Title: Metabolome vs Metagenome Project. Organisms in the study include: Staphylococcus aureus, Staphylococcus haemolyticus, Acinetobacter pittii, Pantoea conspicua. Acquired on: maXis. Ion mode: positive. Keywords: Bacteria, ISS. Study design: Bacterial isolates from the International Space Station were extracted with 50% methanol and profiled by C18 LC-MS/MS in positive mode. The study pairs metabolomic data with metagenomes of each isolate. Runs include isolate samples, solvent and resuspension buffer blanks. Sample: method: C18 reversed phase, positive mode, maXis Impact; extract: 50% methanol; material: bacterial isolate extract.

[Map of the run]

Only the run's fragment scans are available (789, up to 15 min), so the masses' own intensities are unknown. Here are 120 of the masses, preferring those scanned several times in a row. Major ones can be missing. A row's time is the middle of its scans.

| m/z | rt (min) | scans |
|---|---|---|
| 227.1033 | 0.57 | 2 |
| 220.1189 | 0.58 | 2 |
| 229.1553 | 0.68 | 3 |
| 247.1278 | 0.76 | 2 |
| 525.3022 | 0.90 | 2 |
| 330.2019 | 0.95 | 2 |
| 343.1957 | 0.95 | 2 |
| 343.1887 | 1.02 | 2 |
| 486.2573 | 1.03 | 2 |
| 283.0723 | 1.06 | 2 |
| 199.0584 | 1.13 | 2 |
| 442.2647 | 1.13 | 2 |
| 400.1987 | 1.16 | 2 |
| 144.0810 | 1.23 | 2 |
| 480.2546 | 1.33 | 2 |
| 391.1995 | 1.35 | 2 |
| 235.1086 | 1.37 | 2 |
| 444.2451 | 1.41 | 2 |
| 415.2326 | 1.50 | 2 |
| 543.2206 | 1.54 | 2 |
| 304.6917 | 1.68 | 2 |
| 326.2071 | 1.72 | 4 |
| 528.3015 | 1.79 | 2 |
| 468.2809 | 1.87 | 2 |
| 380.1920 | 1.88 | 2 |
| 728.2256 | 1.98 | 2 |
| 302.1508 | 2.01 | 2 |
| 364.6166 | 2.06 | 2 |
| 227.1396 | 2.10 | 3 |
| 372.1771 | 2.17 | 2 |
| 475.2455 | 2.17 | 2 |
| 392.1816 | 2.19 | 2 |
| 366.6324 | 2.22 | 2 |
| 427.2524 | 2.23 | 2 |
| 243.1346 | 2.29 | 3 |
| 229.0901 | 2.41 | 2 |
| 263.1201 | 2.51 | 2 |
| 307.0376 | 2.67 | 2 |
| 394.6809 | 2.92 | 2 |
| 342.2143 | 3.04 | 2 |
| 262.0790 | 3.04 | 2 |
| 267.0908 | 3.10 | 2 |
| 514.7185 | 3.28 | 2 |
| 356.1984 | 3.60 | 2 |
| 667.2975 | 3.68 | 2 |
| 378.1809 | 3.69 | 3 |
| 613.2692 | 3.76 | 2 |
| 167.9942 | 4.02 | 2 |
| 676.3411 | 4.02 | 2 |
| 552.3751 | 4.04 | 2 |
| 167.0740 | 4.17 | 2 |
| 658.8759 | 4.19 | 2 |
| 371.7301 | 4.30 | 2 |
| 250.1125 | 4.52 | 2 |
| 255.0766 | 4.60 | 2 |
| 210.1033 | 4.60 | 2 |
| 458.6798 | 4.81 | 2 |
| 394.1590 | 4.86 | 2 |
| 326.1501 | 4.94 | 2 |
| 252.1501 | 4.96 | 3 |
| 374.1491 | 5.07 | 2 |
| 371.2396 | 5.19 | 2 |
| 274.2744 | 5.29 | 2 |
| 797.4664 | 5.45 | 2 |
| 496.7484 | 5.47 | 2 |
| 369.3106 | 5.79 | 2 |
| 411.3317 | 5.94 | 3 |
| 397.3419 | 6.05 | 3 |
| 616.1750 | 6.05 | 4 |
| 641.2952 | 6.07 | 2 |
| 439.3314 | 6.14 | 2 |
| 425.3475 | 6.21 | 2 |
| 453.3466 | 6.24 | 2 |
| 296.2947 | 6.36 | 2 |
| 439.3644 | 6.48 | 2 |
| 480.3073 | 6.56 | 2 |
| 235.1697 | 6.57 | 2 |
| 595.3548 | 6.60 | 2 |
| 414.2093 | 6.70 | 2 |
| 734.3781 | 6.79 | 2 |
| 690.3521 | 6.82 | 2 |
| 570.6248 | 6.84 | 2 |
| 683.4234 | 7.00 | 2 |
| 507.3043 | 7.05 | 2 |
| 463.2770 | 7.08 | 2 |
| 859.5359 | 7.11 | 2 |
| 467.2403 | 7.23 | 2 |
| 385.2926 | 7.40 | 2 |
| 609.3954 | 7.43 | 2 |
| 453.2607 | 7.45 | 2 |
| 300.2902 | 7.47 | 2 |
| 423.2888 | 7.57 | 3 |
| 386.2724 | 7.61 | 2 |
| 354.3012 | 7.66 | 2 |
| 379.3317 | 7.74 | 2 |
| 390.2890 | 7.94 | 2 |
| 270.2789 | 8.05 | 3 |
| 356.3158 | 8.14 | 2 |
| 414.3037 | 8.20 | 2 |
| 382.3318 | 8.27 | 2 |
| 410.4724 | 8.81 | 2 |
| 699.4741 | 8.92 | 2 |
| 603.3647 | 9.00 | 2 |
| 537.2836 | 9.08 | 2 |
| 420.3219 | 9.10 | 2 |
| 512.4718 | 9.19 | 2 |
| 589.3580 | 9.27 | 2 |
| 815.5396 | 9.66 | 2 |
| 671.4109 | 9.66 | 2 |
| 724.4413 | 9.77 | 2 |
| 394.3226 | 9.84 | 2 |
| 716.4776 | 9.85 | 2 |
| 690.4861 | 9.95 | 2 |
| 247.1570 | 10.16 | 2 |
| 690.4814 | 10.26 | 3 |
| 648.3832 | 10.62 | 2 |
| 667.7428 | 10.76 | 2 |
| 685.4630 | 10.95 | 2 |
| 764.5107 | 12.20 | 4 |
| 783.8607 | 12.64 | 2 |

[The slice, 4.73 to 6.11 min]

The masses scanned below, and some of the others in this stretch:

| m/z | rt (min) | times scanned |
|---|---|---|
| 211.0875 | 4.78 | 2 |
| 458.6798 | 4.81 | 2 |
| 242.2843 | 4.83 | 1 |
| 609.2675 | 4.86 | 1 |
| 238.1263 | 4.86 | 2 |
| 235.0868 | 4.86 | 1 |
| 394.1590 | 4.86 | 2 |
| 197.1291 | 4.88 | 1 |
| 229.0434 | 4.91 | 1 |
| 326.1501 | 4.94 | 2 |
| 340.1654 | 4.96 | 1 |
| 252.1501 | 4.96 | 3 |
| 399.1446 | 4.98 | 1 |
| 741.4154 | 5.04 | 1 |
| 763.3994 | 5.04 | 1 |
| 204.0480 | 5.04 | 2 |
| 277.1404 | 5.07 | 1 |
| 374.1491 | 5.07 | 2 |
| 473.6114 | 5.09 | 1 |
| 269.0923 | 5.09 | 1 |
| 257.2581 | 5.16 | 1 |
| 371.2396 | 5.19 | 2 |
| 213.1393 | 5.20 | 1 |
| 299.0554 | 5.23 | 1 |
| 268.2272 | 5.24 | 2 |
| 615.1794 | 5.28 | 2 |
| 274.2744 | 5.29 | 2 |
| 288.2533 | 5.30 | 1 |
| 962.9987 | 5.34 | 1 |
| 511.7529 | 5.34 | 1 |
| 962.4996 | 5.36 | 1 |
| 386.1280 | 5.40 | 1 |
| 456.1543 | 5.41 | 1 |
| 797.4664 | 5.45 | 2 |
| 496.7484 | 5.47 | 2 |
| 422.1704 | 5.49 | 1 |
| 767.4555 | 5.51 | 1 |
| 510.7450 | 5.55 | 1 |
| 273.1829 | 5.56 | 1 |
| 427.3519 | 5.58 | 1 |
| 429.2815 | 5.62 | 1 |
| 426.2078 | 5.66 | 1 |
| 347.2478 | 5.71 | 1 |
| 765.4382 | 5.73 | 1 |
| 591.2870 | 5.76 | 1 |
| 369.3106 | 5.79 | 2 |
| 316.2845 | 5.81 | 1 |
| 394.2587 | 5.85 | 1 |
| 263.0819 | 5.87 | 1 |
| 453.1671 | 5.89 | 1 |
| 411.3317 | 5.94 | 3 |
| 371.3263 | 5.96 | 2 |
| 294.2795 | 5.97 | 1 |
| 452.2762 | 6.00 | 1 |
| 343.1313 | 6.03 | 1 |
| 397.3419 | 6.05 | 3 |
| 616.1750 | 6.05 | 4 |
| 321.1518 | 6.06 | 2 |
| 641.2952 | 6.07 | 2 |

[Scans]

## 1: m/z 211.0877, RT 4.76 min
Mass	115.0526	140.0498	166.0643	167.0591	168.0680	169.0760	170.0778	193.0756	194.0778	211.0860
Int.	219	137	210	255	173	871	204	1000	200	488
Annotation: [M+H]+ of C13H10N2O: 1-acetyl beta carboline, CC(=O)c1nccc2c1[nH]c1ccccc12. Class: Harmala alkaloids.
Peak formulas, by exact mass: m/z 211.0860 precursor; m/z 193.0756 C13H9N2+; m/z 169.0760 C11H9N2+; m/z 168.0680 C11H8N2+•; m/z 167.0591 C11H7N2+; m/z 166.0643 C12H8N+; m/z 140.0498 C10H6N+
Chance of each structure for C13H10N2O [M+H]+: 1-acetyl beta carboline, CC(=O)c1nccc2c1[nH]c1ccccc12: 0.90; something else: 0.10

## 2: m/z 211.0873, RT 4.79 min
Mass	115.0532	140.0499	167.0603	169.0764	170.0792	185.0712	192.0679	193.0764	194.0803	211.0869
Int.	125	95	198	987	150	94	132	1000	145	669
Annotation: Formula C13H10N2O, ion [M+H]+. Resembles 1-acetyl beta carboline (CC(=O)c1nccc2c1[nH]c1ccccc12) but not peak for peak; possibly an isomer. Belongs to Alkaloids and derivatives > Harmala alkaloids.
Peak formulas, by exact mass: m/z 211.0869 precursor; m/z 193.0764 C13H9N2+; m/z 192.0679 C13H8N2+•; m/z 185.0712 C11H9N2O+; m/z 169.0764 C11H9N2+; m/z 167.0603 C11H7N2+

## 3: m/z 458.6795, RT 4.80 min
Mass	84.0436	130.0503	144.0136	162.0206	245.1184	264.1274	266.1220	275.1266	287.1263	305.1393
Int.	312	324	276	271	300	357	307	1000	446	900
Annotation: Fragments with one fitting formula: 130.0503 C5H8NO3+, 84.0436 C4H6NO+. Often a marker: 84.0436 (glutamate or glutamine fragment); isomers are possible. Formula: undetermined. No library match.

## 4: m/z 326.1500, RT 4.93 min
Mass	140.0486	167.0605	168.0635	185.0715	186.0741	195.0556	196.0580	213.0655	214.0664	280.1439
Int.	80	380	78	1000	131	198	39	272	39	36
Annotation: Ion C18H20N3O3+, likely [M+H]+ of C18H19N3O3; structure open.
Peak formulas, by exact mass: m/z 213.0655 C12H9N2O2+; m/z 195.0556 C12H7N2O+; m/z 185.0715 C11H9N2O+; m/z 167.0605 C11H7N2+; m/z 140.0486 C10H6N+
Chance of each structure for C18H19N3O3 [M+H]+: CC(C)CC(NC(=O)c1cc2c(cn1)[nH]c1ccccc12)C(=O)O: 0.51; CCC(C)C(NC(=O)c1cc2c(cn1)[nH]c1ccccc12)C(=O)O: 0.07; something else: 0.42

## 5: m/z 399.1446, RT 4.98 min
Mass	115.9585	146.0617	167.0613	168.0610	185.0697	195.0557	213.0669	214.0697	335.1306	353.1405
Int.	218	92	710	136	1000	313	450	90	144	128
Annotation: Formula: undetermined. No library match.

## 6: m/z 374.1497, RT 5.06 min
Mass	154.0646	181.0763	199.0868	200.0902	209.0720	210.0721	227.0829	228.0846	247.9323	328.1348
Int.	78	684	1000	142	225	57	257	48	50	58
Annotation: Ion C22H20N3O3+, likely [M+H]+ of C22H19N3O3; structure open.
Peak formulas, by exact mass: m/z 199.0868 C12H11N2O+; m/z 181.0763 C12H9N2+; m/z 154.0646 C11H8N+
Chance of each structure for C22H19N3O3 [M+H]+: Cc1nc(C(=O)NC(Cc2ccccc2)C(=O)O)cc2c1[nH]c1ccccc12: 0.21; something else: 0.79

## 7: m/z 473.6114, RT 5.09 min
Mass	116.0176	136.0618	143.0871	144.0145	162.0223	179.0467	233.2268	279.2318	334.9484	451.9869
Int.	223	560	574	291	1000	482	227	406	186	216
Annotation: Formula: undetermined. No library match.

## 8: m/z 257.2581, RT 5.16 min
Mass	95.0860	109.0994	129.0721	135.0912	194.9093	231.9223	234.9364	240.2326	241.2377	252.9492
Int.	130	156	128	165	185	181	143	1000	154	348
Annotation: Tentative composition C15H33N2O+. Some main peaks are unassigned, so the spectrum may be mixed.

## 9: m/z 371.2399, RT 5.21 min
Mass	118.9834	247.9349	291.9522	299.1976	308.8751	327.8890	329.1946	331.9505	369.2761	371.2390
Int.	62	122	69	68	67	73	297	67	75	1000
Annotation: Tentative composition C18H36NaO6+.

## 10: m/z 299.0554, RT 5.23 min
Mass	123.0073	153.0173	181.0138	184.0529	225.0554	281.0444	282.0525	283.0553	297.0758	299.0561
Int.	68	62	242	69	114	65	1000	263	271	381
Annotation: Ion C16H11O6+, likely [M+H]+ of C16H10O6; structure open.
Peak formulas, by exact mass: m/z 299.0561 precursor; m/z 282.0525 C16H10O5+•; m/z 281.0444 C16H9O5+; m/z 225.0554 C14H9O3+; m/z 181.0138 C8H5O5+; m/z 153.0173 C7H5O4+
Chance of each structure for C16H10O6 [M+H]+: Irisone B, O=c1c(-c2ccccc2O)coc2cc3c(c(O)c12)OCO3: 0.36; something else: 0.64

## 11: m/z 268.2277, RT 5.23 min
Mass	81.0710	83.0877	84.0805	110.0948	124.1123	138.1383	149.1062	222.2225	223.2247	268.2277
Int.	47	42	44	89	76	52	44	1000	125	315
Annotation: Composition C16H30NO2+; not identified further. Class: Carboxylic acids and derivatives.
Peak formulas, by exact mass: m/z 268.2277 precursor; m/z 222.2225 C15H28N+; m/z 124.1123 C8H14N+; m/z 84.0805 C5H10N+

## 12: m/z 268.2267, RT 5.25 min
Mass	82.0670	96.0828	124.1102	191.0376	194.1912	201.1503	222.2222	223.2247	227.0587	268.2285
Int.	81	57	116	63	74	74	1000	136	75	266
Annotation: Composition C16H30NO2+; not identified further. Class: Carboxylic acids and derivatives.
Peak formulas, by exact mass: m/z 268.2285 precursor; m/z 222.2222 C15H28N+

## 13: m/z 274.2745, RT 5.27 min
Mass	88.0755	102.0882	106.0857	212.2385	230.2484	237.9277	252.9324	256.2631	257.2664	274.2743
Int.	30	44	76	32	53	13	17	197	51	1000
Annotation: Composition C16H36NO2+; not identified further.
Peak formulas, by exact mass: m/z 274.2743 precursor; m/z 256.2631 C16H34NO+; m/z 230.2484 C14H32NO+; m/z 106.0857 C4H12NO2+; m/z 88.0755 C4H10NO+

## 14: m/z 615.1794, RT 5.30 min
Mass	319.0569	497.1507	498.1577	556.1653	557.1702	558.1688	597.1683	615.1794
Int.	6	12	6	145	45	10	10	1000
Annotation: Tentative formulas, best first: C27H32N2NaO13+, score 0.44; C33H31N2O8S+, score 0.22. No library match.

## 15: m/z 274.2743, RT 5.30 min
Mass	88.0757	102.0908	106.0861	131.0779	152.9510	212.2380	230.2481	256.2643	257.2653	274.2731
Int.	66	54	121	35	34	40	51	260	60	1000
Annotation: Composition C16H36NO2+; not identified further.
Peak formulas, by exact mass: m/z 274.2731 precursor; m/z 256.2643 C16H34NO+; m/z 230.2481 C14H32NO+; m/z 212.2380 C14H30N+; m/z 106.0861 C4H12NO2+; m/z 102.0908 C5H12NO+; m/z 88.0757 C4H10NO+

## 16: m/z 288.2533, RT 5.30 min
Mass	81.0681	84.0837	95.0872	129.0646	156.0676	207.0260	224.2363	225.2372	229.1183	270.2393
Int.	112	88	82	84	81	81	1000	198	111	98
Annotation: Composition C16H34NO3+; not identified further.
Peak formulas, by exact mass: m/z 224.2363 C15H30N+

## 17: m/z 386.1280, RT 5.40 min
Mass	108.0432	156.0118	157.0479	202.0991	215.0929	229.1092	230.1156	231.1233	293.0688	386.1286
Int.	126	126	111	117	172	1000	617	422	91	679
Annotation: Ion C18H20N5O3S+, likely [M+H]+ of C18H19N5O3S; structure open. Class: Benzene and substituted derivatives.
Peak formulas, by exact mass: m/z 386.1286 precursor; m/z 293.0688 C12H13N4O3S+; m/z 231.1233 C12H15N4O+; m/z 230.1156 C12H14N4O+•; m/z 215.0929 C11H11N4O+; m/z 202.0991 C13H14O2+•; m/z 157.0479 C5H7N3O3+•; m/z 156.0118 C6H6NO2S+
Chance of each structure for C18H19N5O3S [M+H]+: Nc1ccc(S(=O)(=O)Nc2nc3ccccc3nc2N2CCOCC2)cc1: 0.11; something else: 0.89

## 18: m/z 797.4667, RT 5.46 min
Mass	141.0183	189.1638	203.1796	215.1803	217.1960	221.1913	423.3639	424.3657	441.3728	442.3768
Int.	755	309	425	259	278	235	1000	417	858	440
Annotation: [M+H]+ of C42H68O14; a weak lead is Soyasaponin III, CC1(C)CC(O)C2(C)CCC3(C)C(=CCC4C5(C)CCC(OC6OC(C(=O)O)C(O)C(O)C6OC6OC(CO)C(O)C(O)C6O)C(C)(CO)C5CCC43C)C2C1 or something close to it.
Peak formulas, by exact mass: m/z 441.3728 C30H49O2+; m/z 423.3639 C30H47O+; m/z 217.1960 C16H25+; m/z 215.1803 C16H23+; m/z 203.1796 C15H23+; m/z 189.1638 C14H21+; m/z 141.0183 C6H5O4+

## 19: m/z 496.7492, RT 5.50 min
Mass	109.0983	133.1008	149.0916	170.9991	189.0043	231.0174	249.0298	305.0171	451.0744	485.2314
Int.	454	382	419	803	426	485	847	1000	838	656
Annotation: Fragments with one fitting formula: 149.0916 C5H13N2O3+, 133.1008 C10H13+. Formula: undetermined. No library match.

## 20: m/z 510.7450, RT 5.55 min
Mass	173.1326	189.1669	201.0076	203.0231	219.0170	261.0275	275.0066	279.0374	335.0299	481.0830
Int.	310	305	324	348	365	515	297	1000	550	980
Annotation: Fragments with one fitting formula: 173.1326 C13H17+. Formula: undetermined. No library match.

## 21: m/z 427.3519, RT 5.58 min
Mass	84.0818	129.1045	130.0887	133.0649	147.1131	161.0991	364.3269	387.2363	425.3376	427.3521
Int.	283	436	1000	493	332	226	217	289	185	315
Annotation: Ion C24H47N2O4+, likely [M+H]+ of C24H46N2O4; structure open. Some main peaks are unassigned, so the spectrum may be mixed.

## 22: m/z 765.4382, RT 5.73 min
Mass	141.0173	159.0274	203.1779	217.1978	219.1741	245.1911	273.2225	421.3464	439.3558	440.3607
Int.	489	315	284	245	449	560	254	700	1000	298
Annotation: Ion C41H65O13+, likely [M+H]+ of C41H64O13; structure open.
Peak formulas, by exact mass: m/z 439.3558 C30H47O2+; m/z 421.3464 C30H45O+; m/z 273.2225 C19H29O+; m/z 245.1911 C17H25O+; m/z 219.1741 C15H23O+; m/z 203.1779 C15H23+; m/z 141.0173 C6H5O4+

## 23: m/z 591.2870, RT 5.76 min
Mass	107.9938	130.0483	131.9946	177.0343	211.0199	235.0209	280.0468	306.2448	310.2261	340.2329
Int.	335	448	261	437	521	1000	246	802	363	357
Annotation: Formula: undetermined. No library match.

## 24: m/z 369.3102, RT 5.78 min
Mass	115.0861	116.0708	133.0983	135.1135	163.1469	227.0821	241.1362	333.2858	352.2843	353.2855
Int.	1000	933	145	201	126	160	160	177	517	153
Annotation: Likely the lipid FA 16:1 amide of ornithine (C21H40N2O3, [M+H]+).
Peak formulas, by exact mass: m/z 352.2843 C21H38NO3+; m/z 163.1469 C12H19+; m/z 135.1135 C5H15N2O2+; m/z 116.0708 C5H10NO2+; m/z 115.0861 C5H11N2O+

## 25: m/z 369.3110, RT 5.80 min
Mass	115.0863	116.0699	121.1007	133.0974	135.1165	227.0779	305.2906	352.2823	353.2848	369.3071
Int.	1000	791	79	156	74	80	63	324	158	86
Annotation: Ion C21H41N2O3+, likely [M+H]+ of C21H40N2O3; structure open. Class: Carboxylic acids and derivatives.
Peak formulas, by exact mass: m/z 369.3071 precursor; m/z 352.2823 C21H38NO3+; m/z 135.1165 C10H15+; m/z 133.0974 C5H13N2O2+; m/z 121.1007 C9H13+; m/z 116.0699 C5H10NO2+; m/z 115.0863 C5H11N2O+

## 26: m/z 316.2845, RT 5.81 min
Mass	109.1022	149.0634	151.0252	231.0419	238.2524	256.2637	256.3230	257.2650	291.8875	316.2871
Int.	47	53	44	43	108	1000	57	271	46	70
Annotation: Composition C18H38NO3+; not identified further.
Peak formulas, by exact mass: m/z 316.2871 precursor; m/z 256.2637 C16H34NO+; m/z 238.2524 C16H32N+

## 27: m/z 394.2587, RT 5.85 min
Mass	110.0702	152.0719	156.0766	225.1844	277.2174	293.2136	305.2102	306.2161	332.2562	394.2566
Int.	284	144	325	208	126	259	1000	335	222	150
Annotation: Tentative composition C22H36NO5+.
Peak formulas, by exact mass: m/z 394.2566 precursor; m/z 332.2562 C21H34NO2+; m/z 305.2102 C19H29O3+; m/z 293.2136 C21H27N+•; m/z 277.2174 C18H29O2+; m/z 225.1844 C14H25O2+

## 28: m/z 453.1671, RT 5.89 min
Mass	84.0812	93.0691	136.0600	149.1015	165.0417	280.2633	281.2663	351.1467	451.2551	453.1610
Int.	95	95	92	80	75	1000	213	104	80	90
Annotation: Fragments with one fitting formula: 93.0691 C7H9+, 84.0812 C5H10N+. Formula: undetermined. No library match.

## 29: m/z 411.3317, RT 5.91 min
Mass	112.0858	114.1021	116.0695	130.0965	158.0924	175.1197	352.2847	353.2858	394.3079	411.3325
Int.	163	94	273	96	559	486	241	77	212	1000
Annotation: A weak lead: FA 16:1 amide of arginine, C22H42N4O3, [M+H]+.
Peak formulas, by exact mass: m/z 411.3325 precursor; m/z 394.3079 C22H40N3O3+; m/z 352.2847 C21H38NO3+; m/z 158.0924 C6H12N3O2+; m/z 130.0965 C5H12N3O+; m/z 116.0695 C5H10NO2+; m/z 114.1021 C5H12N3+; m/z 112.0858 C5H10N3+

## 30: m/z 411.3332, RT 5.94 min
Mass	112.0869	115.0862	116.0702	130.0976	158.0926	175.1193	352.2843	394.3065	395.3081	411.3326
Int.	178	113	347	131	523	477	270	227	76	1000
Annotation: A weak lead: FA 16:1 amide of arginine, C22H42N4O3, [M+H]+.
Peak formulas, by exact mass: m/z 411.3326 precursor; m/z 394.3065 C22H40N3O3+; m/z 352.2843 C21H38NO3+; m/z 175.1193 C6H15N4O2+; m/z 158.0926 C6H12N3O2+; m/z 130.0976 C5H12N3O+; m/z 116.0702 C5H10NO2+; m/z 115.0862 C5H11N2O+; m/z 112.0869 C5H10N3+

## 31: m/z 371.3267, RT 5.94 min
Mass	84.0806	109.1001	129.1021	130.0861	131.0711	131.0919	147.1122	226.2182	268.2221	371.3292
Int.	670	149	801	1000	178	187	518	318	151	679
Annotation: Fragments with one fitting formula: 147.1122 C6H15N2O2+, 109.1001 C8H13+, 84.0806 C5H10N+. Often a marker: 84.0806 (lysine or pipecolate immonium); isomers are possible. Tentative formulas, best first: C21H43N2O3+, score 0.28. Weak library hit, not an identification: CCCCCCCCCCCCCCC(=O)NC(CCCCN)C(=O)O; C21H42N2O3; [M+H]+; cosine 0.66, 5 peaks.

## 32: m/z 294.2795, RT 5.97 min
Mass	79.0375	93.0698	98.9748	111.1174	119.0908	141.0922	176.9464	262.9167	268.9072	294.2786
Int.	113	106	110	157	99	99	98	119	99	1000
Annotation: Tentative composition C19H36NO+.

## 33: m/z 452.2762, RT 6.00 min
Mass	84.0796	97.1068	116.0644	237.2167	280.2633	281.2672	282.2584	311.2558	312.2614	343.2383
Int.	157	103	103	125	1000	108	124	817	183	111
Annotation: Fragments are those of a lysophosphatidylethanolamine. Mass fits LPE 16:1, C21H42NO7P, as [M+H]+. The chain is known only by its carbons and double bonds.
Peak formulas, by exact mass: m/z 343.2383 C19H36O3P+; m/z 311.2558 C19H35O3+; m/z 280.2633 C18H34NO+

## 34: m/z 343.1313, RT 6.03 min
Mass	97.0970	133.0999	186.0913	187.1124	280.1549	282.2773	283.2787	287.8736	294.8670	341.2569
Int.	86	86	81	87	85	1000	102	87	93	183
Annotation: Formula: undetermined. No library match.

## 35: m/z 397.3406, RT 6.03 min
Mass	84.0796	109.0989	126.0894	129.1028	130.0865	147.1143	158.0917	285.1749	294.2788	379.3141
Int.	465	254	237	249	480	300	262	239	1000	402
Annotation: Composition C23H45N2O3+; not identified further. A better scan would help confirm this. Some main peaks are unassigned, so the spectrum may be mixed.

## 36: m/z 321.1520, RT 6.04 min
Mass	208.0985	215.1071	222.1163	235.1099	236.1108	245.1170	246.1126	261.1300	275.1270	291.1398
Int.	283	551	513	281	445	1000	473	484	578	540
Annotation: Precursor loses CH2O to 291.1398, C2H4O2 to 261.1300. Formula: undetermined. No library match.

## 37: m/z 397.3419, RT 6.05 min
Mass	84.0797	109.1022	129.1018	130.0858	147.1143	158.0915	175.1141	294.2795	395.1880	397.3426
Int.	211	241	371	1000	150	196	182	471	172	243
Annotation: Composition C23H45N2O3+; not identified further. Some main peaks are unassigned, so the spectrum may be mixed.

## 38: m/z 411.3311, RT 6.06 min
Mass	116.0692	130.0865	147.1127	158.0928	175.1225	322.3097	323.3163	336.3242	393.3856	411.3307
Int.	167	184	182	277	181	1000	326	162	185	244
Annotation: Tentative composition C22H43N4O3+. A better scan would help confirm this.

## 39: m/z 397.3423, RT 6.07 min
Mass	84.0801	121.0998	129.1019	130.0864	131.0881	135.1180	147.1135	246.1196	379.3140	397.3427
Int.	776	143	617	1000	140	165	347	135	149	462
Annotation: Ion C23H45N2O3+, likely [M+H]+ of C23H44N2O3; structure open. Class: Carboxylic acids and derivatives.
Peak formulas, by exact mass: m/z 397.3427 precursor; m/z 147.1135 C6H15N2O2+; m/z 130.0864 C6H12NO2+; m/z 129.1019 C6H13N2O+; m/z 84.0801 C5H10N+

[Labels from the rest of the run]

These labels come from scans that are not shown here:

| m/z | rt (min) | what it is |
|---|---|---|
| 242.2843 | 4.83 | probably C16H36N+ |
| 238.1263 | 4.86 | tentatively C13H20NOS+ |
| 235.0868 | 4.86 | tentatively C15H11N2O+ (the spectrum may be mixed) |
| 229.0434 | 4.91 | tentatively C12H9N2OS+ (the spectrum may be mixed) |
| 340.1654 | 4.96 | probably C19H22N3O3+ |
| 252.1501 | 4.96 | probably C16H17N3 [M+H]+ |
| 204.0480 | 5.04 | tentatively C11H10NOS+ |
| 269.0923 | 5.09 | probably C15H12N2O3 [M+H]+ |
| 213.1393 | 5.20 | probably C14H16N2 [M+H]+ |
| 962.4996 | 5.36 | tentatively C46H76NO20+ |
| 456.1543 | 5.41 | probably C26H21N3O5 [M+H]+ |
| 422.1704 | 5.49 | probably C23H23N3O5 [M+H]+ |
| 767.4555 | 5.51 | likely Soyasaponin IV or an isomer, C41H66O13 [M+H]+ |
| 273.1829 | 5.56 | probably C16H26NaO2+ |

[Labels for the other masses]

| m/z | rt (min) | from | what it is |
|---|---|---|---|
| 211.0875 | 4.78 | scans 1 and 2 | 1-acetyl beta carboline, C13H10N2O [M+H]+ |
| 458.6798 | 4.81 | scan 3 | unknown |
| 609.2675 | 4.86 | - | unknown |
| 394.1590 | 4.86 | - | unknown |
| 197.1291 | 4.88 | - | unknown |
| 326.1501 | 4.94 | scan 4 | probably C18H19N3O3 [M+H]+ |
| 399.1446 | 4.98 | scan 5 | unknown |
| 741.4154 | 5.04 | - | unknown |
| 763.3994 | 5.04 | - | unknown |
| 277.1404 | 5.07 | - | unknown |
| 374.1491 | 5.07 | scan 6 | probably C22H19N3O3 [M+H]+ |
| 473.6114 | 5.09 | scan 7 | unknown |
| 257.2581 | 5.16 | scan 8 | tentatively C15H33N2O+ (the spectrum may be mixed) |
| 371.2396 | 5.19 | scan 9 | tentatively C18H36NaO6+ |
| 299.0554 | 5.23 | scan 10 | probably C16H10O6 [M+H]+ |
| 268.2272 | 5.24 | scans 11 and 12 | C16H30NO2+ |
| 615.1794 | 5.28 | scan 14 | unknown |
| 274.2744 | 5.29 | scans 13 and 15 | C16H36NO2+ |
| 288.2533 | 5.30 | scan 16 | C16H34NO3+ |
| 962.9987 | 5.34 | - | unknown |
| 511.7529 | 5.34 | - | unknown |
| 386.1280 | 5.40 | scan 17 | probably C18H19N5O3S [M+H]+ |
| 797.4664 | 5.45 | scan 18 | tentatively Soyasaponin III or an isomer, C42H68O14 [M+H]+ |
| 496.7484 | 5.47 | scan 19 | unknown |
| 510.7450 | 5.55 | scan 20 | unknown |
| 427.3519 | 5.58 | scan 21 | probably C24H46N2O4 [M+H]+ (the spectrum may be mixed) |
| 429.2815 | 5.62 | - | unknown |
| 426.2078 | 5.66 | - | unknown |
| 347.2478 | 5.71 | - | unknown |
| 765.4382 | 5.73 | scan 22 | probably C41H64O13 [M+H]+ |
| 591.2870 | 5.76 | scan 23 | unknown |
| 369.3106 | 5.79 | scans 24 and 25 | likely FA 16:1 amide of ornithine, C21H40N2O3 [M+H]+ |
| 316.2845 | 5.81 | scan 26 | C18H38NO3+ |
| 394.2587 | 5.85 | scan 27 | tentatively C22H36NO5+ |
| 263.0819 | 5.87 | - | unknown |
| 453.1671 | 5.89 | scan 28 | unknown |
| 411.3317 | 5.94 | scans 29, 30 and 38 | tentatively FA 16:1 amide of arginine, C22H42N4O3 [M+H]+ |
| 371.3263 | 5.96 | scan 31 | unknown |
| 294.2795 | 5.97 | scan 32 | tentatively C19H36NO+ |
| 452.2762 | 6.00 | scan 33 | LPE 16:1, C21H42NO7P [M+H]+ |
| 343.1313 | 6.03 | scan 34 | unknown |
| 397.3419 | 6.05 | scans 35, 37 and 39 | probably C23H44N2O3 [M+H]+ |
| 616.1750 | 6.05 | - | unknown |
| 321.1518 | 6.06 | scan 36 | unknown |
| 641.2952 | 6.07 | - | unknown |